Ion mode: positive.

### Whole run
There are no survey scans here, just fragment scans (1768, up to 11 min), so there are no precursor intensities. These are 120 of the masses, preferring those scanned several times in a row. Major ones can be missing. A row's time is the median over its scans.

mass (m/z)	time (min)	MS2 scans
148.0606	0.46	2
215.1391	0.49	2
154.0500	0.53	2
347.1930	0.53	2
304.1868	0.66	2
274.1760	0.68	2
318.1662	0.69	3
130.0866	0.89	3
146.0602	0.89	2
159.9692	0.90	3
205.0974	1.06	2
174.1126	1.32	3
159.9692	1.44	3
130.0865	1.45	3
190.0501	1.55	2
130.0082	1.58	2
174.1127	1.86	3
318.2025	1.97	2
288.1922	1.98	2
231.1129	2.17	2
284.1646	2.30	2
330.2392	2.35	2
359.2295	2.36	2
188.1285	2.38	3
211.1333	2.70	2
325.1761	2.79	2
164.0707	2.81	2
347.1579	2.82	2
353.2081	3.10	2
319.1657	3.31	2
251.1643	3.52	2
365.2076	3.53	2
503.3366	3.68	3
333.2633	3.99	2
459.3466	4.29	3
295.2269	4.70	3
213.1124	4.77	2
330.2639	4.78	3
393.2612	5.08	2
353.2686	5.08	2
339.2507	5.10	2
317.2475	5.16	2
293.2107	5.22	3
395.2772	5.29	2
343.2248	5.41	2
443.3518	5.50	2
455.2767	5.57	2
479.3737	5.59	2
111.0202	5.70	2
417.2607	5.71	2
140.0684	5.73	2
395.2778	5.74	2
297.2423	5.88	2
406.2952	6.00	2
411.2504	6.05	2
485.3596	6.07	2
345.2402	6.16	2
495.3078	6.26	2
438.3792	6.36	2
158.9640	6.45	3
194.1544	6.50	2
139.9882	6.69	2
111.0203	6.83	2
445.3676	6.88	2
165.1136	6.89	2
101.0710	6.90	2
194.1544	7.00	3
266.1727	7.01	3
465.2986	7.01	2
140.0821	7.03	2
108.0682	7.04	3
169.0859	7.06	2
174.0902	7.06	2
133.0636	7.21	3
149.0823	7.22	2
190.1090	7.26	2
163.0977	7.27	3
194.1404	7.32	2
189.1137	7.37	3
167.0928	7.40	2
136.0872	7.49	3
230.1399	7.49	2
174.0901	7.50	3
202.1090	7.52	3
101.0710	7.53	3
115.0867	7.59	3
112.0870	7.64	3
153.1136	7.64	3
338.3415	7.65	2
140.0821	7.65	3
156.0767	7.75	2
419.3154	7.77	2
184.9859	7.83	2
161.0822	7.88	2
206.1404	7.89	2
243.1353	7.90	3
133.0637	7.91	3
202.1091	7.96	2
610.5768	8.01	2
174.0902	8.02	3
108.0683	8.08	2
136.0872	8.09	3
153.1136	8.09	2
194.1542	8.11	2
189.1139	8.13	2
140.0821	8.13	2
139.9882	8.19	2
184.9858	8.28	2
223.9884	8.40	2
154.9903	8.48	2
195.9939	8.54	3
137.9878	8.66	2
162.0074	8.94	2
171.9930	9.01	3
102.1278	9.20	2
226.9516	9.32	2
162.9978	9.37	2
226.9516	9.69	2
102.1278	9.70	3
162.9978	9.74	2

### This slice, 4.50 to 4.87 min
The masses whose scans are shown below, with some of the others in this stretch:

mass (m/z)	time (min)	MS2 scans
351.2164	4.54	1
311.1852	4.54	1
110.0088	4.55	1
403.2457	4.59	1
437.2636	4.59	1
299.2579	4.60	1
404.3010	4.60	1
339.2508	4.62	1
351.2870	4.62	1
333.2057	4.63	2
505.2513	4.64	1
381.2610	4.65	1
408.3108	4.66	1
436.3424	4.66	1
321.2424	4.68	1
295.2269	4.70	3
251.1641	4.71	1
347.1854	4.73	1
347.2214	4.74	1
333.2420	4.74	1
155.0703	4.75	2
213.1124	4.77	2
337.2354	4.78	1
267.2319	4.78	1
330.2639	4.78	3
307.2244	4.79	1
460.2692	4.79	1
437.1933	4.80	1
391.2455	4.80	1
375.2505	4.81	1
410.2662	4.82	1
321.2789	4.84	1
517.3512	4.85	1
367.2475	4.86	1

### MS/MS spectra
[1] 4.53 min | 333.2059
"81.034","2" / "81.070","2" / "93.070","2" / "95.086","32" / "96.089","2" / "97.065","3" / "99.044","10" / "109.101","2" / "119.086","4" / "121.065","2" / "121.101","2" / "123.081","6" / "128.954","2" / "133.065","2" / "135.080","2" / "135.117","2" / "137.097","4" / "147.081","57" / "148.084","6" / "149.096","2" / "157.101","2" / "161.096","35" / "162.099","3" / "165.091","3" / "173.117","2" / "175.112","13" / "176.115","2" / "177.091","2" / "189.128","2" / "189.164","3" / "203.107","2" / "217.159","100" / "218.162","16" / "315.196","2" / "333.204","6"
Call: C20H28O4, [M+H]+: CC(=CCO)C(=O)OC1CC=C2CC(=O)C(=C(C)C)CC2(C)C1C or an isomer (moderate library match). The spectrum does not separate it from CC(=CCO)C(=O)OC1CCC2=CC(=O)C(=C(C)C)CC2(C)C1C.
Peak assignments:
  93.070: C7H9+
  95.086: C7H11+
  119.086: C9H11+
  121.065: C8H9O+
  123.081: C8H11O+
  133.065: C9H9O+
  135.080: C9H11O+
  135.117: C10H15+
  137.097: C9H13O+
  147.081: C10H11O+
  149.096: C10H13O+
  157.101: C12H13+
  161.096: C11H13O+
  175.112: C12H15O+
  189.128: C13H17O+
  189.164: C14H21+
  217.159: C15H21O+
  333.204: C20H29O4+ (precursor)

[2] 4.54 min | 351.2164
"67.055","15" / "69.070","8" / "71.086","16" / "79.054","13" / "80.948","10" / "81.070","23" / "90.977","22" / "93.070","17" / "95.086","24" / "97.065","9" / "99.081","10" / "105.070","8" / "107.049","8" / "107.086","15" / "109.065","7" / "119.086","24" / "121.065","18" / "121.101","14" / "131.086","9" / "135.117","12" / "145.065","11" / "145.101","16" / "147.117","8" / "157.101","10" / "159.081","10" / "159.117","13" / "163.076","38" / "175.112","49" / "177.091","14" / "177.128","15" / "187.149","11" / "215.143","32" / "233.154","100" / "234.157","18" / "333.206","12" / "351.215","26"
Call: The ion is C20H31O5+. Confidence 1.00.
Peak assignments:
  67.055: C5H7+
  69.070: C5H9+
  71.086: C5H11+
  79.054: C6H7+
  81.070: C6H9+
  93.070: C7H9+
  95.086: C7H11+
  97.065: C6H9O+
  99.081: C6H11O+
  105.070: C8H9+
  107.049: C7H7O+
  107.086: C8H11+
  109.065: C7H9O+
  119.086: C9H11+
  121.065: C8H9O+
  121.101: C9H13+
  131.086: C10H11+
  135.117: C10H15+
  145.065: C10H9O+
  145.101: C11H13+
  147.117: C11H15+
  157.101: C12H13+
  159.081: C11H11O+
  159.117: C12H15+
  163.076: C10H11O2+
  175.112: C12H15O+
  177.091: C11H13O2+
  177.128: C12H17O+
  187.149: C14H19+
  215.143: C15H19O+
  233.154: C15H21O2+
  333.206: C20H29O4+
  351.215: C20H31O5+ (precursor)

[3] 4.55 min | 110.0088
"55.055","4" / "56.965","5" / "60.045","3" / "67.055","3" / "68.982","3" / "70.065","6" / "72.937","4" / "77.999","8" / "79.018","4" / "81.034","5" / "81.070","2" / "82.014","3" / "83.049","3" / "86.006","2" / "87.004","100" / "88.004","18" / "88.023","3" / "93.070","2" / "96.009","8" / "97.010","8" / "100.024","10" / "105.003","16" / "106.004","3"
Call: Probably not a sample metabolite as such: magnesium adduct ion, MgC3H4NO2+. Confidence 0.94.

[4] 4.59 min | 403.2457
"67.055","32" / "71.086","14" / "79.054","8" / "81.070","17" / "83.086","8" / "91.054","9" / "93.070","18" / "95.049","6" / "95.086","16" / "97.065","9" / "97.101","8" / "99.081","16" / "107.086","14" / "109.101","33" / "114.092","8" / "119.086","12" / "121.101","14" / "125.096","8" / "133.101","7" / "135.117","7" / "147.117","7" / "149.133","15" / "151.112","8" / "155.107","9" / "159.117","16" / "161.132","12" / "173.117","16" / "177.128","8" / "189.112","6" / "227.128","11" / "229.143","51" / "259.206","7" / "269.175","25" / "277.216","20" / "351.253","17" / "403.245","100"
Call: Ion C22H36NaO5+, likely [M+Na]+ of C22H36O5; structure open. Confidence 0.72.
Peak assignments:
  67.055: C5H7+
  71.086: C5H11+
  79.054: C6H7+
  81.070: C6H9+
  83.086: C6H11+
  91.054: C7H7+
  93.070: C7H9+
  95.049: C6H7O+
  95.086: C7H11+
  97.065: C6H9O+
  97.101: C7H13+
  99.081: C6H11O+
  107.086: C8H11+
  109.101: C8H13+
  119.086: C9H11+
  121.101: C9H13+
  125.096: C8H13O+
  133.101: C10H13+
  135.117: C10H15+
  147.117: C11H15+
  149.133: C11H17+
  151.112: C10H15O+
  155.107: C9H15O2+
  159.117: C12H15+
  161.132: C12H17+
  173.117: C9H17O3+
  177.128: C12H17O+
  189.112: C9H17O4+
  227.128: C12H19O4+
  229.143: C12H21O4+
  259.206: C18H27O+
  269.175: C15H25O4+
  277.216: C18H29O2+
  351.253: C21H35O4+
  403.245: C22H36NaO5+ (precursor)

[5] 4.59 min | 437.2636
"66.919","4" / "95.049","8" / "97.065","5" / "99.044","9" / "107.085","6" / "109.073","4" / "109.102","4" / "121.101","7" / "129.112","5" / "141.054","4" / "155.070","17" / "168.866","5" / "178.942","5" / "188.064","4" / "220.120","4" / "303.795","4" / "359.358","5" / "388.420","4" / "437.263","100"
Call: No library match. No formula scored well. Small ions: 155.070 C8H11O3+, 141.054 C7H9O3+, 121.101 C9H13+, 109.102 C8H13+, 107.085 C8H11+, 99.044 C5H7O2+, 97.065 C6H9O+, 95.049 C6H7O+.

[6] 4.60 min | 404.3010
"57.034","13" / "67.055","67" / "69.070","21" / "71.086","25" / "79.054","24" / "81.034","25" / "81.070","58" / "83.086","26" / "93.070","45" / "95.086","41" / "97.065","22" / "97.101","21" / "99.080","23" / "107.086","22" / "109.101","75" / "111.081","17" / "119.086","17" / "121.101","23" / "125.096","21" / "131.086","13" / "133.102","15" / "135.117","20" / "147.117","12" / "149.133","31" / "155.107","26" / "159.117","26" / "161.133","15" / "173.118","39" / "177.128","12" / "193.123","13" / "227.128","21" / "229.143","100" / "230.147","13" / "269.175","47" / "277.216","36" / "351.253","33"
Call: Ion C21H42NO6+, likely [M+NH4]+ of C21H38O6; structure open. Confidence 0.97.
Peak assignments:
  57.034: C3H5O+
  67.055: C5H7+
  69.070: C5H9+
  71.086: C5H11+
  79.054: C6H7+
  81.034: C5H5O+
  81.070: C6H9+
  83.086: C6H11+
  93.070: C7H9+
  95.086: C7H11+
  97.065: C6H9O+
  97.101: C7H13+
  99.080: C6H11O+
  107.086: C8H11+
  109.101: C8H13+
  111.081: C7H11O+
  119.086: C9H11+
  121.101: C9H13+
  125.096: C8H13O+
  131.086: C10H11+
  133.102: C10H13+
  135.117: C10H15+
  147.117: C11H15+
  149.133: C11H17+
  155.107: C9H15O2+
  159.117: C12H15+
  161.133: C12H17+
  173.118: C9H17O3+
  177.128: C12H17O+
  193.123: C12H17O2+
  229.143: C12H21O4+
  277.216: C18H29O2+
  351.253: C21H35O4+

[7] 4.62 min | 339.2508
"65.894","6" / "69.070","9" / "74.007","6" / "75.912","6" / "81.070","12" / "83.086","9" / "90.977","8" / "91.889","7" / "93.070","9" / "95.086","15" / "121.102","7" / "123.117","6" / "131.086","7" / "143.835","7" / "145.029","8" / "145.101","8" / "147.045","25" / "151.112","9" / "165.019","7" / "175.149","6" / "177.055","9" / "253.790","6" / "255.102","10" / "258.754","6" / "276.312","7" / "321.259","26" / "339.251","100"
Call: The ion is C18H36NaO4+. This ion alone may not settle the call.

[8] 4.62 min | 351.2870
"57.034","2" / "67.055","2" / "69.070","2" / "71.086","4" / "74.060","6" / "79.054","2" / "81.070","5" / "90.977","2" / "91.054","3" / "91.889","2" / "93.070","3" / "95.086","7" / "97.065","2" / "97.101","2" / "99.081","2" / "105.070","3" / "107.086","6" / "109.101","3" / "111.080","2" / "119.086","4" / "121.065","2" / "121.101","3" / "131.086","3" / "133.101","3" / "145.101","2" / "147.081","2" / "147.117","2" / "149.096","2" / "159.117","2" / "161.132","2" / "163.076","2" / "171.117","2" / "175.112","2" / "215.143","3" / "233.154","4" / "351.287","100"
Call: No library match. No formula scored well. Small ions: 161.132 C12H17+, 149.096 C10H13O+, 147.117 C11H15+, 145.101 C11H13+, 133.101 C10H13+, 131.086 C10H11+, 121.101 C9H13+, 121.065 C8H9O+, 119.086 C9H11+, 111.080 C7H11O+, 109.101 C8H13+, 107.086 C8H11+, 105.070 C8H9+, 99.081 C6H11O+, 97.101 C7H13+, 97.065 C6H9O+, 95.086 C7H11+, 93.070 C7H9+, 91.054 C7H7+, 81.070 C6H9+, 79.054 C6H7+, 74.060 C3H8NO+, 71.086 C5H11+, 69.070 C5H9+, 67.055 C5H7+, 57.034 C3H5O+. Often a marker: 91.054 (benzyl or tropylium); isomers are possible.

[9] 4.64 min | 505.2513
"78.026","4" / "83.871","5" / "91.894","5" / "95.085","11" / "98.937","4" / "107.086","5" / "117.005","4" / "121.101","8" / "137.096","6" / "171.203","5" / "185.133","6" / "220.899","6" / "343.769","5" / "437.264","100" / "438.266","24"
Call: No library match. No formula scored well. Small ions: 137.096 C9H13O+, 121.101 C9H13+, 95.085 C7H11+.

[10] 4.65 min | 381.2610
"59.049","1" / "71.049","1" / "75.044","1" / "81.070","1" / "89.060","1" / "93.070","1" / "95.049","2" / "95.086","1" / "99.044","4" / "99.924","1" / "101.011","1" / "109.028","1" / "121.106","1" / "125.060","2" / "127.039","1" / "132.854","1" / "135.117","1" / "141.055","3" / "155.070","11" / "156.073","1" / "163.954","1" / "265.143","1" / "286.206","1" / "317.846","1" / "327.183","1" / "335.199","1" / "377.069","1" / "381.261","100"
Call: Tentative composition C20H38NaO5+. This ion alone may not settle the call. Confidence 0.73.
Peak assignments:
  59.049: C3H7O+
  71.049: C4H7O+
  75.044: C3H7O2+
  81.070: C6H9+
  93.070: C7H9+
  95.049: C6H7O+
  95.086: C7H11+
  99.044: C5H7O2+
  109.028: C6H5O2+
  125.060: C7H9O2+
  127.039: C6H7O3+
  135.117: C10H15+
  141.055: C7H9O3+
  155.070: C8H11O3+
  381.261: C20H38NaO5+ (precursor)

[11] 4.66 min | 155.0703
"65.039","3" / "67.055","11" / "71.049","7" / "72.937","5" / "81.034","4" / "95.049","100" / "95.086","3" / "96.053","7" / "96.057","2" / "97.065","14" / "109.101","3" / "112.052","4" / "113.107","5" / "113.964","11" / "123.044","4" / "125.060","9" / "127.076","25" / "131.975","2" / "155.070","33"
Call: The ion is C8H11O3+. Confidence 1.00.
Peak assignments:
  67.055: C5H7+
  71.049: C4H7O+
  95.049: C6H7O+
  97.065: C6H9O+
  125.060: C7H9O2+
  127.076: C7H11O2+
  155.070: C8H11O3+ (precursor)

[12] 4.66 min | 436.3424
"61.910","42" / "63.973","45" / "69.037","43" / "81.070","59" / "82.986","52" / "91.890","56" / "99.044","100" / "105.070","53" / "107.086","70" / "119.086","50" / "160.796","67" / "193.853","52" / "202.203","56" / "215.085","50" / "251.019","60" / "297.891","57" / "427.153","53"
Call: The ion is C26H46NO4+. Some main peaks are unassigned, so the spectrum may be mixed.

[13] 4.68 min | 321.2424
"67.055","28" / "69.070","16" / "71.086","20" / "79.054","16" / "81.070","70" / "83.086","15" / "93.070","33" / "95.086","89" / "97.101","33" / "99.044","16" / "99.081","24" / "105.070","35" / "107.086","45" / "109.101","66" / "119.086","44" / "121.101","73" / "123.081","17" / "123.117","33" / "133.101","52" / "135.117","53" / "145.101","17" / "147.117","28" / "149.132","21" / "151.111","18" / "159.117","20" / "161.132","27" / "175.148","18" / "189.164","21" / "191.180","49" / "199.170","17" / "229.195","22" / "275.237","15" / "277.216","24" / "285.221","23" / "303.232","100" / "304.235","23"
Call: Ion C20H33O3+, likely [M+H]+ of C20H32O3; structure open. Confidence 0.81.
Peak assignments:
  67.055: C5H7+
  69.070: C5H9+
  71.086: C5H11+
  79.054: C6H7+
  81.070: C6H9+
  83.086: C6H11+
  93.070: C7H9+
  95.086: C7H11+
  97.101: C7H13+
  99.044: C5H7O2+
  99.081: C6H11O+
  105.070: C8H9+
  107.086: C8H11+
  109.101: C8H13+
  119.086: C9H11+
  121.101: C9H13+
  123.081: C8H11O+
  123.117: C9H15+
  133.101: C10H13+
  135.117: C10H15+
  145.101: C11H13+
  147.117: C11H15+
  149.132: C11H17+
  151.111: C10H15O+
  159.117: C12H15+
  161.132: C12H17+
  175.148: C13H19+
  189.164: C14H21+
  191.180: C14H23+
  199.170: C12H23O2+
  229.195: C17H25+
  275.237: C19H31O+
  277.216: C18H29O2+
  285.221: C20H29O+
  303.232: C20H31O2+

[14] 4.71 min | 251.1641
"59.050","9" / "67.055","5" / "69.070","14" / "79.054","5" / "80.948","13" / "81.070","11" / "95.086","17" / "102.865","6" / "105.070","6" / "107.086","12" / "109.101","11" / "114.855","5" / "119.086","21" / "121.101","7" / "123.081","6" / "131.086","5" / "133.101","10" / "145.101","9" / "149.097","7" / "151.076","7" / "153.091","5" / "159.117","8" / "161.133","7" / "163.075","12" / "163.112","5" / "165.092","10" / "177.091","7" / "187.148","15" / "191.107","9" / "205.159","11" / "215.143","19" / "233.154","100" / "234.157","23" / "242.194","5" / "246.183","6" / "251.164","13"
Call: Ion C15H23O3+, likely [M+H]+ of C15H22O3; structure open. Confidence 0.98.
Peak assignments:
  59.050: C3H7O+
  67.055: C5H7+
  69.070: C5H9+
  79.054: C6H7+
  81.070: C6H9+
  95.086: C7H11+
  105.070: C8H9+
  107.086: C8H11+
  109.101: C8H13+
  119.086: C9H11+
  121.101: C9H13+
  123.081: C8H11O+
  131.086: C10H11+
  133.101: C10H13+
  145.101: C11H13+
  149.097: C10H13O+
  151.076: C9H11O2+
  153.091: C9H13O2+
  159.117: C12H15+
  161.133: C12H17+
  163.075: C10H11O2+
  163.112: C11H15O+
  165.092: C10H13O2+
  177.091: C11H13O2+
  187.148: C14H19+
  191.107: C12H15O2+
  205.159: C14H21O+
  215.143: C15H19O+
  233.154: C15H21O2+
  251.164: C15H23O3+ (precursor)

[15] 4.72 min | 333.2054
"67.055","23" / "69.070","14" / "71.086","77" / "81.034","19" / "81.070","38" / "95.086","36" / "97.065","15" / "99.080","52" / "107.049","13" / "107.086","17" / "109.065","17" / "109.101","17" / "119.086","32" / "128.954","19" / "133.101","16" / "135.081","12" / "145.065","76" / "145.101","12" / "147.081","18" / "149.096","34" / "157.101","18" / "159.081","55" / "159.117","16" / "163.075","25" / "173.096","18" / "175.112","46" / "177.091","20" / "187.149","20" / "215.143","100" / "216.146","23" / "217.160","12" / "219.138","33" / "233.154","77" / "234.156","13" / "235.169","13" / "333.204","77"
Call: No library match. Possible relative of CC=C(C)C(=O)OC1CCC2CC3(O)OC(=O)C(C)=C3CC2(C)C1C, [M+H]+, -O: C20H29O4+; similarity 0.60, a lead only. Tentative formulas, best first: C20H29O4+, score 0.67. Under C20H29O4+: peaks explained: 235.169 C15H23O2+, 233.154 C15H21O2+, 219.138 C14H19O2+, 217.160 C15H21O+, 215.143 C15H19O+, 187.149 C14H19+, 177.091 C11H13O2+, 175.112 C12H15O+, 173.096 C12H13O+, 163.075 C10H11O2+, 159.117 C12H15+, 159.081 C11H11O+, 157.101 C12H13+, 149.096 C10H13O+, 147.081 C10H11O+, 145.101 C11H13+, 145.065 C10H9O+, 135.081 C9H11O+, 133.101 C10H13+, 119.086 C9H11+, 109.101 C8H13+, 109.065 C7H9O+, 107.086 C8H11+, 107.049 C7H7O+, 99.080 C6H11O+, 97.065 C6H9O+, 95.086 C7H11+, 81.070 C6H9+, 81.034 C5H5O+, 71.086 C5H11+, 69.070 C5H9+, 67.055 C5H7+. Mass differences fit C6H10O4 to 187.149.

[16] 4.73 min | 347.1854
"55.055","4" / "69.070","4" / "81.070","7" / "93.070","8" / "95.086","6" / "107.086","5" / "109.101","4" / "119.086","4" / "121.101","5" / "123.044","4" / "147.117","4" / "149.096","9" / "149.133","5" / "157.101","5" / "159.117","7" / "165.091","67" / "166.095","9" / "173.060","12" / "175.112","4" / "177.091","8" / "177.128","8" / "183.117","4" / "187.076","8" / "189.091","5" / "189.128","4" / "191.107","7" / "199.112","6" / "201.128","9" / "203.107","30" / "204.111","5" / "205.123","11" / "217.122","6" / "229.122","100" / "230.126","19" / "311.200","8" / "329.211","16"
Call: Ion C20H27O5+, likely [M+H]+ of C20H26O5; structure open. Confidence 0.82.
Peak assignments:
  69.070: C5H9+
  81.070: C6H9+
  93.070: C7H9+
  95.086: C7H11+
  107.086: C8H11+
  109.101: C8H13+
  119.086: C9H11+
  121.101: C9H13+
  123.044: C7H7O2+
  149.096: C10H13O+
  149.133: C11H17+
  157.101: C12H13+
  159.117: C12H15+
  165.091: C10H13O2+
  173.060: C11H9O2+
  177.091: C11H13O2+
  177.128: C12H17O+
  183.117: C14H15+
  187.076: C12H11O2+
  189.091: C12H13O2+
  191.107: C12H15O2+
  199.112: C14H15O+
  201.128: C14H17O+
  203.107: C13H15O2+
  205.123: C13H17O2+
  217.122: C14H17O2+
  229.122: C15H17O2+

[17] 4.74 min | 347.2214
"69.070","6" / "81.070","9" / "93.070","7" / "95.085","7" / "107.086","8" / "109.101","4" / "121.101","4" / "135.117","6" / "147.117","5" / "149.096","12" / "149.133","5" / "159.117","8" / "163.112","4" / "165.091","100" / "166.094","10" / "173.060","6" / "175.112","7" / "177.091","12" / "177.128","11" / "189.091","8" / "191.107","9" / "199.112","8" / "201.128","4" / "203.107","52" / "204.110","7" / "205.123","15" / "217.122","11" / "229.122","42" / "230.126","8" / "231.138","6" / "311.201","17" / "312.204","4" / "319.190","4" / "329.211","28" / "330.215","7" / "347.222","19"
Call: Ion C21H31O4+, likely [M+H]+ of C21H30O4; structure open. Confidence 0.95.
Peak assignments:
  69.070: C5H9+
  81.070: C6H9+
  93.070: C7H9+
  95.085: C7H11+
  107.086: C8H11+
  109.101: C8H13+
  135.117: C10H15+
  147.117: C11H15+
  149.096: C10H13O+
  149.133: C11H17+
  159.117: C12H15+
  163.112: C11H15O+
  165.091: C10H13O2+
  173.060: C11H9O2+
  175.112: C12H15O+
  177.091: C11H13O2+
  177.128: C12H17O+
  189.091: C12H13O2+
  191.107: C12H15O2+
  199.112: C14H15O+
  201.128: C14H17O+
  203.107: C13H15O2+
  205.123: C13H17O2+
  217.122: C14H17O2+
  229.122: C15H17O2+
  231.138: C15H19O2+
  311.201: C21H27O2+
  319.190: C19H27O4+
  329.211: C21H29O3+
  347.222: C21H31O4+ (precursor)
Ranked candidates for C21H30O4 [M+H]+:
  0.13 Cc1c(C)c2c(c(C)c1O)C=CC(C)(CCCC(C)CCC(=O)O)O2 (in silico)
  0.87 other

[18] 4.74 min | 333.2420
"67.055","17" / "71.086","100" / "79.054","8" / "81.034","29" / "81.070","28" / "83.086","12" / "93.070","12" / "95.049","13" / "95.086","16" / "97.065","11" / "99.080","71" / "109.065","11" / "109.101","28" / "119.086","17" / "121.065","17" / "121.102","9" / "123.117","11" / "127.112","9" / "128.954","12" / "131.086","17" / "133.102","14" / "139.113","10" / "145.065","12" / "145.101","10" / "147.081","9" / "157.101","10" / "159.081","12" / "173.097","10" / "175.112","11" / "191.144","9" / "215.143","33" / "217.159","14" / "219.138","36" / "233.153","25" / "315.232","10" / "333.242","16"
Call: The ion is C21H33O3+. Confidence 0.98.
Peak assignments:
  67.055: C5H7+
  71.086: C5H11+
  79.054: C6H7+
  81.034: C5H5O+
  81.070: C6H9+
  83.086: C6H11+
  93.070: C7H9+
  95.049: C6H7O+
  95.086: C7H11+
  97.065: C6H9O+
  99.080: C6H11O+
  109.065: C7H9O+
  109.101: C8H13+
  119.086: C9H11+
  121.065: C8H9O+
  121.102: C9H13+
  123.117: C9H15+
  127.112: C8H15O+
  131.086: C10H11+
  133.102: C10H13+
  139.113: C9H15O+
  145.065: C10H9O+
  145.101: C11H13+
  147.081: C10H11O+
  157.101: C12H13+
  159.081: C11H11O+
  173.097: C12H13O+
  175.112: C12H15O+
  191.144: C13H19O+
  215.143: C15H19O+
  217.159: C15H21O+
  219.138: C14H19O2+
  233.153: C15H21O2+
  315.232: C21H31O2+
  333.242: C21H33O3+ (precursor)

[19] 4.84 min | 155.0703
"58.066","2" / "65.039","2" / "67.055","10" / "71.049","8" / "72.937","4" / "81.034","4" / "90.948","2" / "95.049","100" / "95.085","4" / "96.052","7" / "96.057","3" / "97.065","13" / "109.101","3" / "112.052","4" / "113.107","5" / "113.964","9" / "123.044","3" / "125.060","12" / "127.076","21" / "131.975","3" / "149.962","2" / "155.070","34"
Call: The ion is C8H11O3+. Confidence 1.00.
Peak assignments:
  67.055: C5H7+
  71.049: C4H7O+
  95.049: C6H7O+
  97.065: C6H9O+
  125.060: C7H9O2+
  127.076: C7H11O2+
  155.070: C8H11O3+ (precursor)

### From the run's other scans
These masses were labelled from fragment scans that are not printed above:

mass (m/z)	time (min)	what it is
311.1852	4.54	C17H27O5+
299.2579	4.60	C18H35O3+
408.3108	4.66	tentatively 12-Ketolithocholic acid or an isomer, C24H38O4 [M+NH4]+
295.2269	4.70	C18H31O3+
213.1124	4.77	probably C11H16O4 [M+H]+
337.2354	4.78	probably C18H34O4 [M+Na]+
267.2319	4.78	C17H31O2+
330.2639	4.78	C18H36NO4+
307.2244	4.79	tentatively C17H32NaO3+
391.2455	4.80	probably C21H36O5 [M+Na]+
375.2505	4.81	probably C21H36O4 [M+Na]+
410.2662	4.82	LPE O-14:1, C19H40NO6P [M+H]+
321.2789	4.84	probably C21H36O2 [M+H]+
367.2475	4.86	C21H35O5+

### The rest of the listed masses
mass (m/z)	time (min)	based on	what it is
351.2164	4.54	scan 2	C20H31O5+
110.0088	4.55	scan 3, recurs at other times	probably a magnesium adduct ion (perhaps background, or a peak's tail)
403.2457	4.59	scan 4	probably C22H36O5 [M+Na]+
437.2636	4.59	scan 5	unknown
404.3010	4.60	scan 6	probably C21H38O6 [M+NH4]+
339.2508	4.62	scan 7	probably C18H36NaO4+
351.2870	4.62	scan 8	unknown
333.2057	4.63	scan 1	tentatively CC(=CCO)C(=O)OC1CC=C2CC(=O)C(=C(C)C)CC2(C)C1C or an isomer, C20H28O4 [M+H]+
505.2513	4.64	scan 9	unknown
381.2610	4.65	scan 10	tentatively C20H38NaO5+
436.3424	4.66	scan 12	probably C26H46NO4+ (the spectrum may be mixed)
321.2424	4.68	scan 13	probably C20H32O3 [M+H]+
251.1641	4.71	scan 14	probably C15H22O3 [M+H]+
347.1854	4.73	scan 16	probably C20H26O5 [M+H]+
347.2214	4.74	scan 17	probably C21H30O4 [M+H]+
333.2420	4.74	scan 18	C21H33O3+
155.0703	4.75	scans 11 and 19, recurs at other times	C8H11O3+ (perhaps background, or a peak's tail)
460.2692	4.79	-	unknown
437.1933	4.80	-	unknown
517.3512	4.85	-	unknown